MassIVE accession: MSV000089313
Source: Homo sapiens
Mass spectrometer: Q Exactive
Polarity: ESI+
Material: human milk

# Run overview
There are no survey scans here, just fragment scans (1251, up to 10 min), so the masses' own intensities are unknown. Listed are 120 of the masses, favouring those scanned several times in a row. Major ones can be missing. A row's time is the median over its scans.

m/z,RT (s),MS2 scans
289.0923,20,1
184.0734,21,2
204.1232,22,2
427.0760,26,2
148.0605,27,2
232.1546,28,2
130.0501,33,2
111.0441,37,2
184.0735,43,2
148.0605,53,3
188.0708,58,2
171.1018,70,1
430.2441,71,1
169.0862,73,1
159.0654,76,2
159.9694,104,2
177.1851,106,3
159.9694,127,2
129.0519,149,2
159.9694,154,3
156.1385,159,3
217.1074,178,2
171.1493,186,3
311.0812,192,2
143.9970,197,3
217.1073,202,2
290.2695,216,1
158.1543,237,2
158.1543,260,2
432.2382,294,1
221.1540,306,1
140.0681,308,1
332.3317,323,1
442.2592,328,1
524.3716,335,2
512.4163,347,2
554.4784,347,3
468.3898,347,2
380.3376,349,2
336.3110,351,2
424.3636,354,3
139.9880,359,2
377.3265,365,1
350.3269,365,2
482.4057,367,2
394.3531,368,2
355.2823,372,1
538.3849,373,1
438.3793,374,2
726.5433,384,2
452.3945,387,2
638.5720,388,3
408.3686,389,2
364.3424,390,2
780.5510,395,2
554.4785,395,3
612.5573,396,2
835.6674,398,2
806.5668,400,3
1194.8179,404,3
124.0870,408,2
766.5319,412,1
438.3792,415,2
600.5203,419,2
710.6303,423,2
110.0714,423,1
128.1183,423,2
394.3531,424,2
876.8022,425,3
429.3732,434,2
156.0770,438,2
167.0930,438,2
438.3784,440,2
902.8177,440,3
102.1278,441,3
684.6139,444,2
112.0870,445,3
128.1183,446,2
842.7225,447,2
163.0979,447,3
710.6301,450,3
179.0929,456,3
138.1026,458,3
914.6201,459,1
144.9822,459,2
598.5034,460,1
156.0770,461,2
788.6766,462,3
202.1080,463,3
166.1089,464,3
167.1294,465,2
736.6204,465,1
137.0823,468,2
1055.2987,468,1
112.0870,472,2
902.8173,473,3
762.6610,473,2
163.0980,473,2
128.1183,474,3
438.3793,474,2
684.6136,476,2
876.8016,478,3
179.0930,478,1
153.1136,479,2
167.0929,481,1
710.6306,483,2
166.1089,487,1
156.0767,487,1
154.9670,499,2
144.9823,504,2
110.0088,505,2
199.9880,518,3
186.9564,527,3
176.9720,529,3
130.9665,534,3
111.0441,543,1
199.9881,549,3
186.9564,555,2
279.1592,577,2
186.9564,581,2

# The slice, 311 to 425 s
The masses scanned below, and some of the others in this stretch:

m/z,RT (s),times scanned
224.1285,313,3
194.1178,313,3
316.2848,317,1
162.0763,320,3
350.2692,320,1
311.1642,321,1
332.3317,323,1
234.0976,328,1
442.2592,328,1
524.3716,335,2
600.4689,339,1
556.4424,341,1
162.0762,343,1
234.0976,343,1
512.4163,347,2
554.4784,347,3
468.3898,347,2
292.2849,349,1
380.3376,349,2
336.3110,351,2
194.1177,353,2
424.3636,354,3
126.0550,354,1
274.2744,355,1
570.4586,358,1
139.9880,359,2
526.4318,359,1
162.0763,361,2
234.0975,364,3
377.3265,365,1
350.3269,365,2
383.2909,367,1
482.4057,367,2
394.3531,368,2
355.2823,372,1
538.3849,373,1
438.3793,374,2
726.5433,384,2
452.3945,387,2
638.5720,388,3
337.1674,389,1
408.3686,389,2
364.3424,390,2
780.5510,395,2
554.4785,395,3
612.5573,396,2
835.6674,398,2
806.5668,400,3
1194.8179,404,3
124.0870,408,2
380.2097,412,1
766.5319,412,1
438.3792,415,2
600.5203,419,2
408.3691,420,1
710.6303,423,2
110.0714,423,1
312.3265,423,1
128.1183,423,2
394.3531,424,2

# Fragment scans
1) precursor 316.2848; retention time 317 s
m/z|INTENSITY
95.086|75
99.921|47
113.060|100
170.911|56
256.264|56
The ion is C18H38NO3+.
Annotated peaks: 95.086 = C7H11+; 113.060 = C6H9O2+; 256.264 = C16H34NO+ loss of C2H4O2

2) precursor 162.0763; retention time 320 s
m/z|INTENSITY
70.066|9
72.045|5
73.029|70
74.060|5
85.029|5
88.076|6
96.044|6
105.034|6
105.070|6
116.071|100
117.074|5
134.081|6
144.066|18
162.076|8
The ion is C6H12NO4+.
Annotated peaks: 70.066 = C4H8N+ loss of C2H4O4; 72.045 = C3H6NO+ loss of C3H6O3; 73.029 = C3H5O2+ loss of C3H7NO2; 74.060 = C3H8NO+ loss of C3H4O3; 85.029 = C4H5O2+ loss of C2H7NO2; 88.076 = C4H10NO+ loss of C2H2O3; 96.044 = C5H6NO+; 116.071 = C5H10NO2+ loss of CH2O2; 134.081 = C5H12NO3+ loss of CO; 144.066 = C6H10NO3+ loss of H2O; 162.076 = C6H12NO4+ precursor

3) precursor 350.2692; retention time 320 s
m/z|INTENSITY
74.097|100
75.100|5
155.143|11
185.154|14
The ion is C21H36NO3+.
Annotated peaks: 74.097 = C4H12N+; 155.143 = C10H19O+ loss of C11H17NO2; 185.154 = C11H21O2+ loss of C10H15NO

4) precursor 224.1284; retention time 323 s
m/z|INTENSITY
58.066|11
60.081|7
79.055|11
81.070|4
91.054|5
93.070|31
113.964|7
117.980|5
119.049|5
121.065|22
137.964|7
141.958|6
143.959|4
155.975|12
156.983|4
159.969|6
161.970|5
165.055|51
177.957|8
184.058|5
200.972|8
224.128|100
The ion is C12H18NO3+.
Annotated peaks: 58.066 = C3H8N+ loss of C9H10O3; 60.081 = C3H10N+ loss of C9H8O3; 79.055 = C6H7+ loss of C6H11NO3; 81.070 = C6H9+ loss of C6H9NO3; 91.054 = C7H7+ loss of C5H11NO3; 93.070 = C7H9+ loss of C5H9NO3; 119.049 = C8H7O+ loss of C4H11NO2; 121.065 = C8H9O+ loss of C4H9NO2; 165.055 = C9H9O3+ loss of C3H9N; 224.128 = C12H18NO3+ precursor

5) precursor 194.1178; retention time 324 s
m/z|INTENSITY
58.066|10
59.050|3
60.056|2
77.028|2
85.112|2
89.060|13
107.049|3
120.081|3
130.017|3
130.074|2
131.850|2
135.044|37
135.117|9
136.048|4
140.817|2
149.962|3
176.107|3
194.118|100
The ion is C11H16NO2+.
Candidates, with the chance of each: (3-carboxyphenyl)methyl-trimethylazanium, C[N+](C)(C)Cc1cccc(C(=O)O)c1 as [M]+ (22%); (4-carboxyphenyl)methyl-trimethylazanium, C[N+](C)(C)Cc1ccc(C(=O)O)cc1 as [M]+ (17%); 1,3-Benzodioxolylbutanamine, CCC(N)Cc1ccc2c(c1)OCO2 as [M+H]+ (11%); C[N+](C)(C)CC(=O)c1ccc(O)cc1 as [M]+ (in silico) (3%); other (47%)
Annotated peaks: 58.066 = C3H8N+ loss of C8H8O2; 59.050 = C3H7O+ loss of C8H9NO; 107.049 = C7H7O+ loss of C4H9NO; 120.081 = C8H10N+ loss of C3H6O2; 135.044 = C8H7O2+ loss of C3H9N; 135.117 = C10H15+ loss of CHNO2; 176.107 = C11H14NO+ loss of H2O; 194.118 = C11H16NO2+ precursor

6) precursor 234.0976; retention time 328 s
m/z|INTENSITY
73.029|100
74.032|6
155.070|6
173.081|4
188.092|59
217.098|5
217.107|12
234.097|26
The ion is C9H16NO6+.
Candidates for C9H15NO6 [M+H]+, with the chance of each: 2-[bis(2-formyloxyethyl)amino]ethyl formate, O=COCCN(CCOC=O)CCOC=O (17%); 2-[(1-carboxy-2-methylpropyl)amino]butanedioic acid, CC(C)C(NC(CC(=O)O)C(=O)O)C(=O)O (4%); 2-[[(1S)-1-carboxyethyl]amino]hexanedioic acid, CC(NC(CCCC(=O)O)C(=O)O)C(=O)O (3%); other (76%)
Annotated peaks: 73.029 = C3H5O2+ loss of C6H11NO4; 155.070 = C8H11O3+ loss of CH5NO3; 173.081 = C8H13O4+ loss of CH3NO2; 188.092 = C8H14NO4+ loss of CH2O2; 234.097 = C9H16NO6+ precursor

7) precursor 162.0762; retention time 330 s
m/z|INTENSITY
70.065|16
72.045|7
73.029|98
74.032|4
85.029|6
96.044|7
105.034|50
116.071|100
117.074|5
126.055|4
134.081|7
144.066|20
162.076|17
The ion is C6H12NO4+.
Annotated peaks: 70.065 = C4H8N+ loss of C2H4O4; 72.045 = C3H6NO+ loss of C3H6O3; 73.029 = C3H5O2+ loss of C3H7NO2; 85.029 = C4H5O2+ loss of C2H7NO2; 96.044 = C5H6NO+; 116.071 = C5H10NO2+ loss of CH2O2; 126.055 = C6H8NO2+ loss of 2 H2O; 134.081 = C5H12NO3+ loss of CO; 144.066 = C6H10NO3+ loss of H2O; 162.076 = C6H12NO4+ precursor

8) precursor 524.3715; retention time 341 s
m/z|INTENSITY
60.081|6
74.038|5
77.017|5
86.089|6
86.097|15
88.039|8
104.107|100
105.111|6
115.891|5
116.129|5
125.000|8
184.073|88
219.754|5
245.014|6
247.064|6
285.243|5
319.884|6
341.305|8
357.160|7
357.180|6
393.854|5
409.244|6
Level 3: LPC 18:0 | C26H54NO7P | [M+H]+.
Annotated peaks: 60.081 = C3H10N+; 86.097 = C5H12N+; 88.039 = C3H6NO2+; 104.107 = C5H14NO+; 125.000 = C2H6O4P+; 184.073 = C5H15NO4P+; 285.243 = C17H33O3+; 341.305 = C21H41O3+ loss of C5H14NO4P

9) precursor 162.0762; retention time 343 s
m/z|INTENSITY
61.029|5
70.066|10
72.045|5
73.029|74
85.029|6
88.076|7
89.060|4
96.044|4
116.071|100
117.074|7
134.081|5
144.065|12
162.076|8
The ion is C6H12NO4+.
Annotated peaks: 61.029 = C2H5O2+ loss of C4H7NO2; 70.066 = C4H8N+ loss of C2H4O4; 72.045 = C3H6NO+ loss of C3H6O3; 73.029 = C3H5O2+ loss of C3H7NO2; 85.029 = C4H5O2+ loss of C2H7NO2; 88.076 = C4H10NO+ loss of C2H2O3; 89.060 = C4H9O2+ loss of C2H3NO2; 96.044 = C5H6NO+; 116.071 = C5H10NO2+ loss of CH2O2; 134.081 = C5H12NO3+ loss of CO; 144.065 = C6H10NO3+ loss of H2O; 162.076 = C6H12NO4+ precursor

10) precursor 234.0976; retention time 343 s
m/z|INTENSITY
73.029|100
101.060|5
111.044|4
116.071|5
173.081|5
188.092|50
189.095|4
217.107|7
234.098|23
The ion is C9H16NO6+.
Candidates for C9H15NO6 [M+H]+, with the chance of each: 2-[bis(2-formyloxyethyl)amino]ethyl formate, O=COCCN(CCOC=O)CCOC=O (42%); 3-[bis(2-formyloxyethyl)amino]propanoic acid, O=COCCN(CCOC=O)CCC(=O)O (5%); 3-[bis(2-carboxyethyl)amino]propanoic acid, O=C(O)CCN(CCC(=O)O)CCC(=O)O (4%); other (49%)
Annotated peaks: 73.029 = C3H5O2+ loss of C6H11NO4; 101.060 = C5H9O2+ loss of C4H7NO4; 111.044 = C6H7O2+ loss of C3H9NO4; 116.071 = C5H10NO2+ loss of C4H6O4; 173.081 = C8H13O4+ loss of CH3NO2; 188.092 = C8H14NO4+ loss of CH2O2; 234.098 = C9H16NO6+ precursor

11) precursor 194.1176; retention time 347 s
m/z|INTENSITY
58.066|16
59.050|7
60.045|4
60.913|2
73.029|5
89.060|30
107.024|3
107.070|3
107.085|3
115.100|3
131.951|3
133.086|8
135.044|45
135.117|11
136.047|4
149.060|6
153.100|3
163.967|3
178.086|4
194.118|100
The ion is C11H16NO2+.
Candidates, with the chance of each: (3-carboxyphenyl)methyl-trimethylazanium, C[N+](C)(C)Cc1cccc(C(=O)O)c1 as [M]+ (22%); (4-carboxyphenyl)methyl-trimethylazanium, C[N+](C)(C)Cc1ccc(C(=O)O)cc1 as [M]+ (17%); 1,3-Benzodioxolylbutanamine, CCC(N)Cc1ccc2c(c1)OCO2 as [M+H]+ (11%); C[N+](C)(C)CC(=O)c1ccc(O)cc1 as [M]+ (in silico) (3%); other (47%)
Annotated peaks: 58.066 = C3H8N+ loss of C8H8O2; 59.050 = C3H7O+ loss of C8H9NO; 60.045 = C2H6NO+ loss of C9H10O; 73.029 = C3H5O2+ loss of C8H11N; 107.085 = C8H11+ loss of C3H5NO2; 135.044 = C8H7O2+ loss of C3H9N; 135.117 = C10H15+ loss of CHNO2; 149.060 = C9H9O2+ loss of C2H7N; 178.086 = C10H12NO2+ loss of CH4; 194.118 = C11H16NO2+ precursor

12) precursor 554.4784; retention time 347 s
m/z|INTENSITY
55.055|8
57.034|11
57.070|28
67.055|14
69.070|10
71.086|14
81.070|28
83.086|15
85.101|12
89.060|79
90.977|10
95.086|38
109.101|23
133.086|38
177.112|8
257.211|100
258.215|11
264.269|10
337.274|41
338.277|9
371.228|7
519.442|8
diacylglycerol; DG 12:0_18:2; C33H60O5; [M+NH4]+.
Annotated peaks: 55.055 = C4H7+; 57.034 = C3H5O+; 57.070 = C4H9+; 67.055 = C5H7+; 69.070 = C5H9+; 71.086 = C5H11+; 81.070 = C6H9+; 83.086 = C6H11+; 85.101 = C6H13+; 95.086 = C7H11+; 109.101 = C8H13+; 257.211 = C15H29O3+; 264.269 = C18H34N+; 337.274 = C21H37O3+; 519.442 = C33H59O4+ loss of H2O + NH3

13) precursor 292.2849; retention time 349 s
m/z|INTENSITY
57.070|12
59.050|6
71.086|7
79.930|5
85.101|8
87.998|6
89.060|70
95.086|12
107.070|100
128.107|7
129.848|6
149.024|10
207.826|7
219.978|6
The ion is C16H38NO3+. Class: Organooxygen compounds.
Annotated peaks: 57.070 = C4H9+; 59.050 = C3H7O+; 71.086 = C5H11+; 85.101 = C6H13+; 95.086 = C7H11+; 107.070 = C4H11O3+ loss of C12H27N

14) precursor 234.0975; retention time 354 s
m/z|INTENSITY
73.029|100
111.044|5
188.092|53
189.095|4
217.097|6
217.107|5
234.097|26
The ion is C9H16NO6+.
Candidates for C9H15NO6 [M+H]+, with the chance of each: 2-[bis(2-formyloxyethyl)amino]ethyl formate, O=COCCN(CCOC=O)CCOC=O (42%); 3-[bis(2-formyloxyethyl)amino]propanoic acid, O=COCCN(CCOC=O)CCC(=O)O (5%); 3-[bis(2-carboxyethyl)amino]propanoic acid, O=C(O)CCN(CCC(=O)O)CCC(=O)O (4%); other (49%)
Annotated peaks: 73.029 = C3H5O2+ loss of C6H11NO4; 111.044 = C6H7O2+ loss of C3H9NO4; 188.092 = C8H14NO4+ loss of CH2O2; 234.097 = C9H16NO6+ precursor

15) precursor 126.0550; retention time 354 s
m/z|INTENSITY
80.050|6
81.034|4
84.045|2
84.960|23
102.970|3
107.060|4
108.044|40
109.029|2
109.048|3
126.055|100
Ion C6H8NO2+, likely [M+H]+ of C6H7NO2; structure open.
Candidates for C6H7NO2 [M+H]+, with the chance of each: 4-aminobenzene-1,3-diol, Nc1ccc(O)cc1O (11%); 4-Aminocatechol, Nc1ccc(O)c(O)c1 (11%); 3-aminobenzene-1,2-diol, Nc1cccc(O)c1O (7%); 2-aminobenzene-1,3-diol, Nc1c(O)cccc1O (5%); aminohydroquinone, Nc1cc(O)ccc1O (4%); other (62%)
Annotated peaks: 80.050 = C5H6N+ loss of CH2O2; 81.034 = C5H5O+ loss of CH3NO; 84.045 = C4H6NO+ loss of C2H2O; 108.044 = C6H6NO+ loss of H2O; 109.029 = C6H5O2+ loss of NH3; 126.055 = C6H8NO2+ precursor

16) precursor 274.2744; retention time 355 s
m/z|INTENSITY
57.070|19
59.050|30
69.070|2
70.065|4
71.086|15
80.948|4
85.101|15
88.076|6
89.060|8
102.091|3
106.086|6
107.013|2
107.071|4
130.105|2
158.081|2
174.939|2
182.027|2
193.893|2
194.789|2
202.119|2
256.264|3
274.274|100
The ion is C16H36NO2+.
Annotated peaks: 57.070 = C4H9+; 59.050 = C3H7O+; 69.070 = C5H9+; 70.065 = C4H8N+; 71.086 = C5H11+; 85.101 = C6H13+ loss of C10H23NO2; 88.076 = C4H10NO+ loss of C12H26O; 102.091 = C5H12NO+ loss of C11H24O; 106.086 = C4H12NO2+ loss of C12H24; 256.264 = C16H34NO+ loss of H2O; 274.274 = C16H36NO2+ precursor

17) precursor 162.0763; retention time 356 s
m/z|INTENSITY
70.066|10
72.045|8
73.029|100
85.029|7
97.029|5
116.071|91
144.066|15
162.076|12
The ion is C6H12NO4+.
Annotated peaks: 70.066 = C4H8N+ loss of C2H4O4; 72.045 = C3H6NO+ loss of C3H6O3; 73.029 = C3H5O2+ loss of C3H7NO2; 85.029 = C4H5O2+ loss of C2H7NO2; 97.029 = C5H5O2+; 116.071 = C5H10NO2+ loss of CH2O2; 144.066 = C6H10NO3+ loss of H2O; 162.076 = C6H12NO4+ precursor

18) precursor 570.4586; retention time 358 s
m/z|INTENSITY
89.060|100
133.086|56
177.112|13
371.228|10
Ion C29H64NO9+, likely [M+NH4]+ of C29H60O9; structure open. Class: Organooxygen compounds.
Candidates for C29H60O9 [M+NH4]+, with the chance of each: CCCCCCCCCCCC(C)OCCOCCOCCOCCOCCOCCOCCOCCO (26%); CCCCCCCCCCCCCOCCOCCOCCOCCOCCOCCOCCOCCO (14%); CCCCCCCCCCC(CC)OCCOCCOCCOCCOCCOCCOCCOCCO (in silico) (4%); CCCCCCC(CCCCCC)OCCOCCOCCOCCOCCOCCOCCOCCO (in silico) (3%); other (53%)
Annotated peaks: 89.060 = C4H9O2+; 133.086 = C6H13O3+; 177.112 = C8H17O4+; 371.228 = C16H35O9+ loss of C13H29N

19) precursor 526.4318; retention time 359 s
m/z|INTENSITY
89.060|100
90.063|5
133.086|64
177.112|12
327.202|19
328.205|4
Ion C27H60NO8+, likely [M+NH4]+ of C27H56O8; structure open.
Candidates for C27H56O8 [M+NH4]+, with the chance of each: CCCCCCCCCCCCCOCCOCCOCCOCCOCCOCCOCCO (19%); CCCCCCCCCCCC(C)OCCOCCOCCOCCOCCOCCOCCO (in silico) (10%); other (71%)
Annotated peaks: 327.202 = C14H31O8+ loss of C13H29N

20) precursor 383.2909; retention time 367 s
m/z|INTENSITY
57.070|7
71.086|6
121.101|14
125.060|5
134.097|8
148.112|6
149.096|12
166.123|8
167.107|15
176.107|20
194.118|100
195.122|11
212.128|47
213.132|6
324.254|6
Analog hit: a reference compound | CC(=O)OCCc1ccc(OCC(O)CNC(C)(C)C)cc1 | [M+NH4]+ | delta +56.0626 | +C4H8. Likely C21H35NO4, observed as [M+NH4]+. The formula is firmer than the structure.
Annotated peaks: 57.070 = C4H9+; 121.101 = C9H13+; 125.060 = C7H9O2+; 134.097 = C9H12N+; 148.112 = C10H14N+; 149.096 = C10H13O+; 166.123 = C10H16NO+; 167.107 = C10H15O2+; 176.107 = C11H14NO+; 194.118 = C11H16NO2+ loss of C10H23NO2; 212.128 = C11H18NO3+ loss of C10H21NO; 324.254 = C19H34NO3+ loss of C2H5NO

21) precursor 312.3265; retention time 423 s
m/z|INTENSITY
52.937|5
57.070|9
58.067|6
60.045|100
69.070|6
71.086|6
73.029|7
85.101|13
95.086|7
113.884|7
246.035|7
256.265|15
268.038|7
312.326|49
Ion C20H42NO+, likely [M+H]+ of C20H41NO; structure open.
Candidates for C20H41NO [M+H]+, with the chance of each: N-octadecylacetamide, CCCCCCCCCCCCCCCCCCNC(C)=O (19%); N-octadecan-2-ylacetamide, CCCCCCCCCCCCCCCCC(C)NC(C)=O (4%); other (77%)
Annotated peaks: 57.070 = C4H9+; 60.045 = C2H6NO+; 69.070 = C5H9+; 71.086 = C5H11+; 85.101 = C6H13+; 95.086 = C7H11+; 256.265 = C16H34NO+ loss of C4H8; 312.326 = C20H42NO+ precursor

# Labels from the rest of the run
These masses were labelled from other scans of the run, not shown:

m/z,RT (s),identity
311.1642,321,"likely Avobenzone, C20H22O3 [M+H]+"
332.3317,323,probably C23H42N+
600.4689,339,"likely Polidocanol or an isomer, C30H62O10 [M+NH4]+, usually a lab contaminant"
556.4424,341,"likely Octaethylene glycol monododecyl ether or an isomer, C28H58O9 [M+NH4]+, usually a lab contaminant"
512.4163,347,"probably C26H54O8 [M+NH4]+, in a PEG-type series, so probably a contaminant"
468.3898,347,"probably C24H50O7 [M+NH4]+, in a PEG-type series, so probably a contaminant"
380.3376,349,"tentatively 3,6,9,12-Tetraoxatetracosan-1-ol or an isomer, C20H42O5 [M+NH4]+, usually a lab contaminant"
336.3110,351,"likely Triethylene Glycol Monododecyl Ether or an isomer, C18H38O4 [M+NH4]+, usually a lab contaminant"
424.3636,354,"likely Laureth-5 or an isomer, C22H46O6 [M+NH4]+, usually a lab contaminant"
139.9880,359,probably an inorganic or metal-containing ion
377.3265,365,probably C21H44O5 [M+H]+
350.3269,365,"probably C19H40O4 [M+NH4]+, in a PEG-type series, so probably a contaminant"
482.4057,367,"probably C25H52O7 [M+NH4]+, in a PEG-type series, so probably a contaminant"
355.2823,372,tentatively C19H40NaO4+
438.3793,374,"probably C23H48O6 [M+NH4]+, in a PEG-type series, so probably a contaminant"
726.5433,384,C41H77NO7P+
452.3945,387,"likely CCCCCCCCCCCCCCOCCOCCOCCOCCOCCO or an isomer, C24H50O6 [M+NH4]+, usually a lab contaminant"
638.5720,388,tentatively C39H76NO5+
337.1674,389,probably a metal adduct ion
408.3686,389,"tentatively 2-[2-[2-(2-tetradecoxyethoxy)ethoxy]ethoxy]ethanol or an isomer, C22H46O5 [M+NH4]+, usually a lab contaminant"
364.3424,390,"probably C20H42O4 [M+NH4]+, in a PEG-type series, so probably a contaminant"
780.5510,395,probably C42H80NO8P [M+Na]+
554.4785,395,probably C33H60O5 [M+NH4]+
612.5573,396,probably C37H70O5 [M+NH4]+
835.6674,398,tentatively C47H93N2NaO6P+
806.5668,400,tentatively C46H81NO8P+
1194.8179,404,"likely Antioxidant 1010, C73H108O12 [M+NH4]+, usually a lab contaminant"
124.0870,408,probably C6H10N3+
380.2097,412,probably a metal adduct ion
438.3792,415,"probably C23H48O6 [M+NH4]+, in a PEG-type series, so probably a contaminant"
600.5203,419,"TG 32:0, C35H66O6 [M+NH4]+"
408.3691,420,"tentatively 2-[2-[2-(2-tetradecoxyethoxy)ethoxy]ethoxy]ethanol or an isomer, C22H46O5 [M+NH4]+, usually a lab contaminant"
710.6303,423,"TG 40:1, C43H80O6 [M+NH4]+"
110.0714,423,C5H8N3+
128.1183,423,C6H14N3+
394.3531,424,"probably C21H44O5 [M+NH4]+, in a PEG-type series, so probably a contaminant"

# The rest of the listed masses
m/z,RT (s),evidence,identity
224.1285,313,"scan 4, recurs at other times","C12H18NO3+ (perhaps background, or a peak's tail)"
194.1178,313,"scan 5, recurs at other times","C11H16NO2+ (perhaps background, or a peak's tail)"
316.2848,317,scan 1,C18H38NO3+
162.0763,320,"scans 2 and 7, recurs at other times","C6H12NO4+ (perhaps background, or a peak's tail)"
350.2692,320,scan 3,C21H36NO3+
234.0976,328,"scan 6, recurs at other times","C9H16NO6+ (perhaps background, or a peak's tail)"
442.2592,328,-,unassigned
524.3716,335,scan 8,"LPC 18:0, C26H54NO7P [M+H]+"
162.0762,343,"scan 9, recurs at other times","C6H12NO4+ (perhaps background, or a peak's tail)"
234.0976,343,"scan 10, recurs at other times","C9H16NO6+ (perhaps background, or a peak's tail)"
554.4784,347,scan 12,"DG 12:0_18:2, C33H60O5 [M+NH4]+"
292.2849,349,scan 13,"C16H38NO3+, in a PEG-type series, so probably a contaminant"
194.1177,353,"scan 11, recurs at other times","C11H16NO2+ (perhaps background, or a peak's tail)"
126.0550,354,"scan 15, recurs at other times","probably C6H7NO2 [M+H]+ (perhaps background, or a peak's tail)"
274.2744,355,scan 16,C16H36NO2+
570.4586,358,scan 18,"probably C29H60O9 [M+NH4]+, in a PEG-type series, so probably a contaminant"
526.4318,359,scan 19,"probably C27H56O8 [M+NH4]+, in a PEG-type series, so probably a contaminant"
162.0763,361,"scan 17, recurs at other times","C6H12NO4+ (perhaps background, or a peak's tail)"
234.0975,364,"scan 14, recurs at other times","C9H16NO6+ (perhaps background, or a peak's tail)"
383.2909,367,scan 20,probably C21H35NO4 [M+NH4]+
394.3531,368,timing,probably [M+NH4]+ of the molecule that gives 377.3265 (C21H44O5)
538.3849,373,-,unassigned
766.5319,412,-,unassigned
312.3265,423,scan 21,probably C20H41NO [M+H]+

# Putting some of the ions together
- At 365 s, 2 masses probably come from one molecule, C21H44O5: 377.3265 [M+H]+ and 394.3531 [M+NH4]+.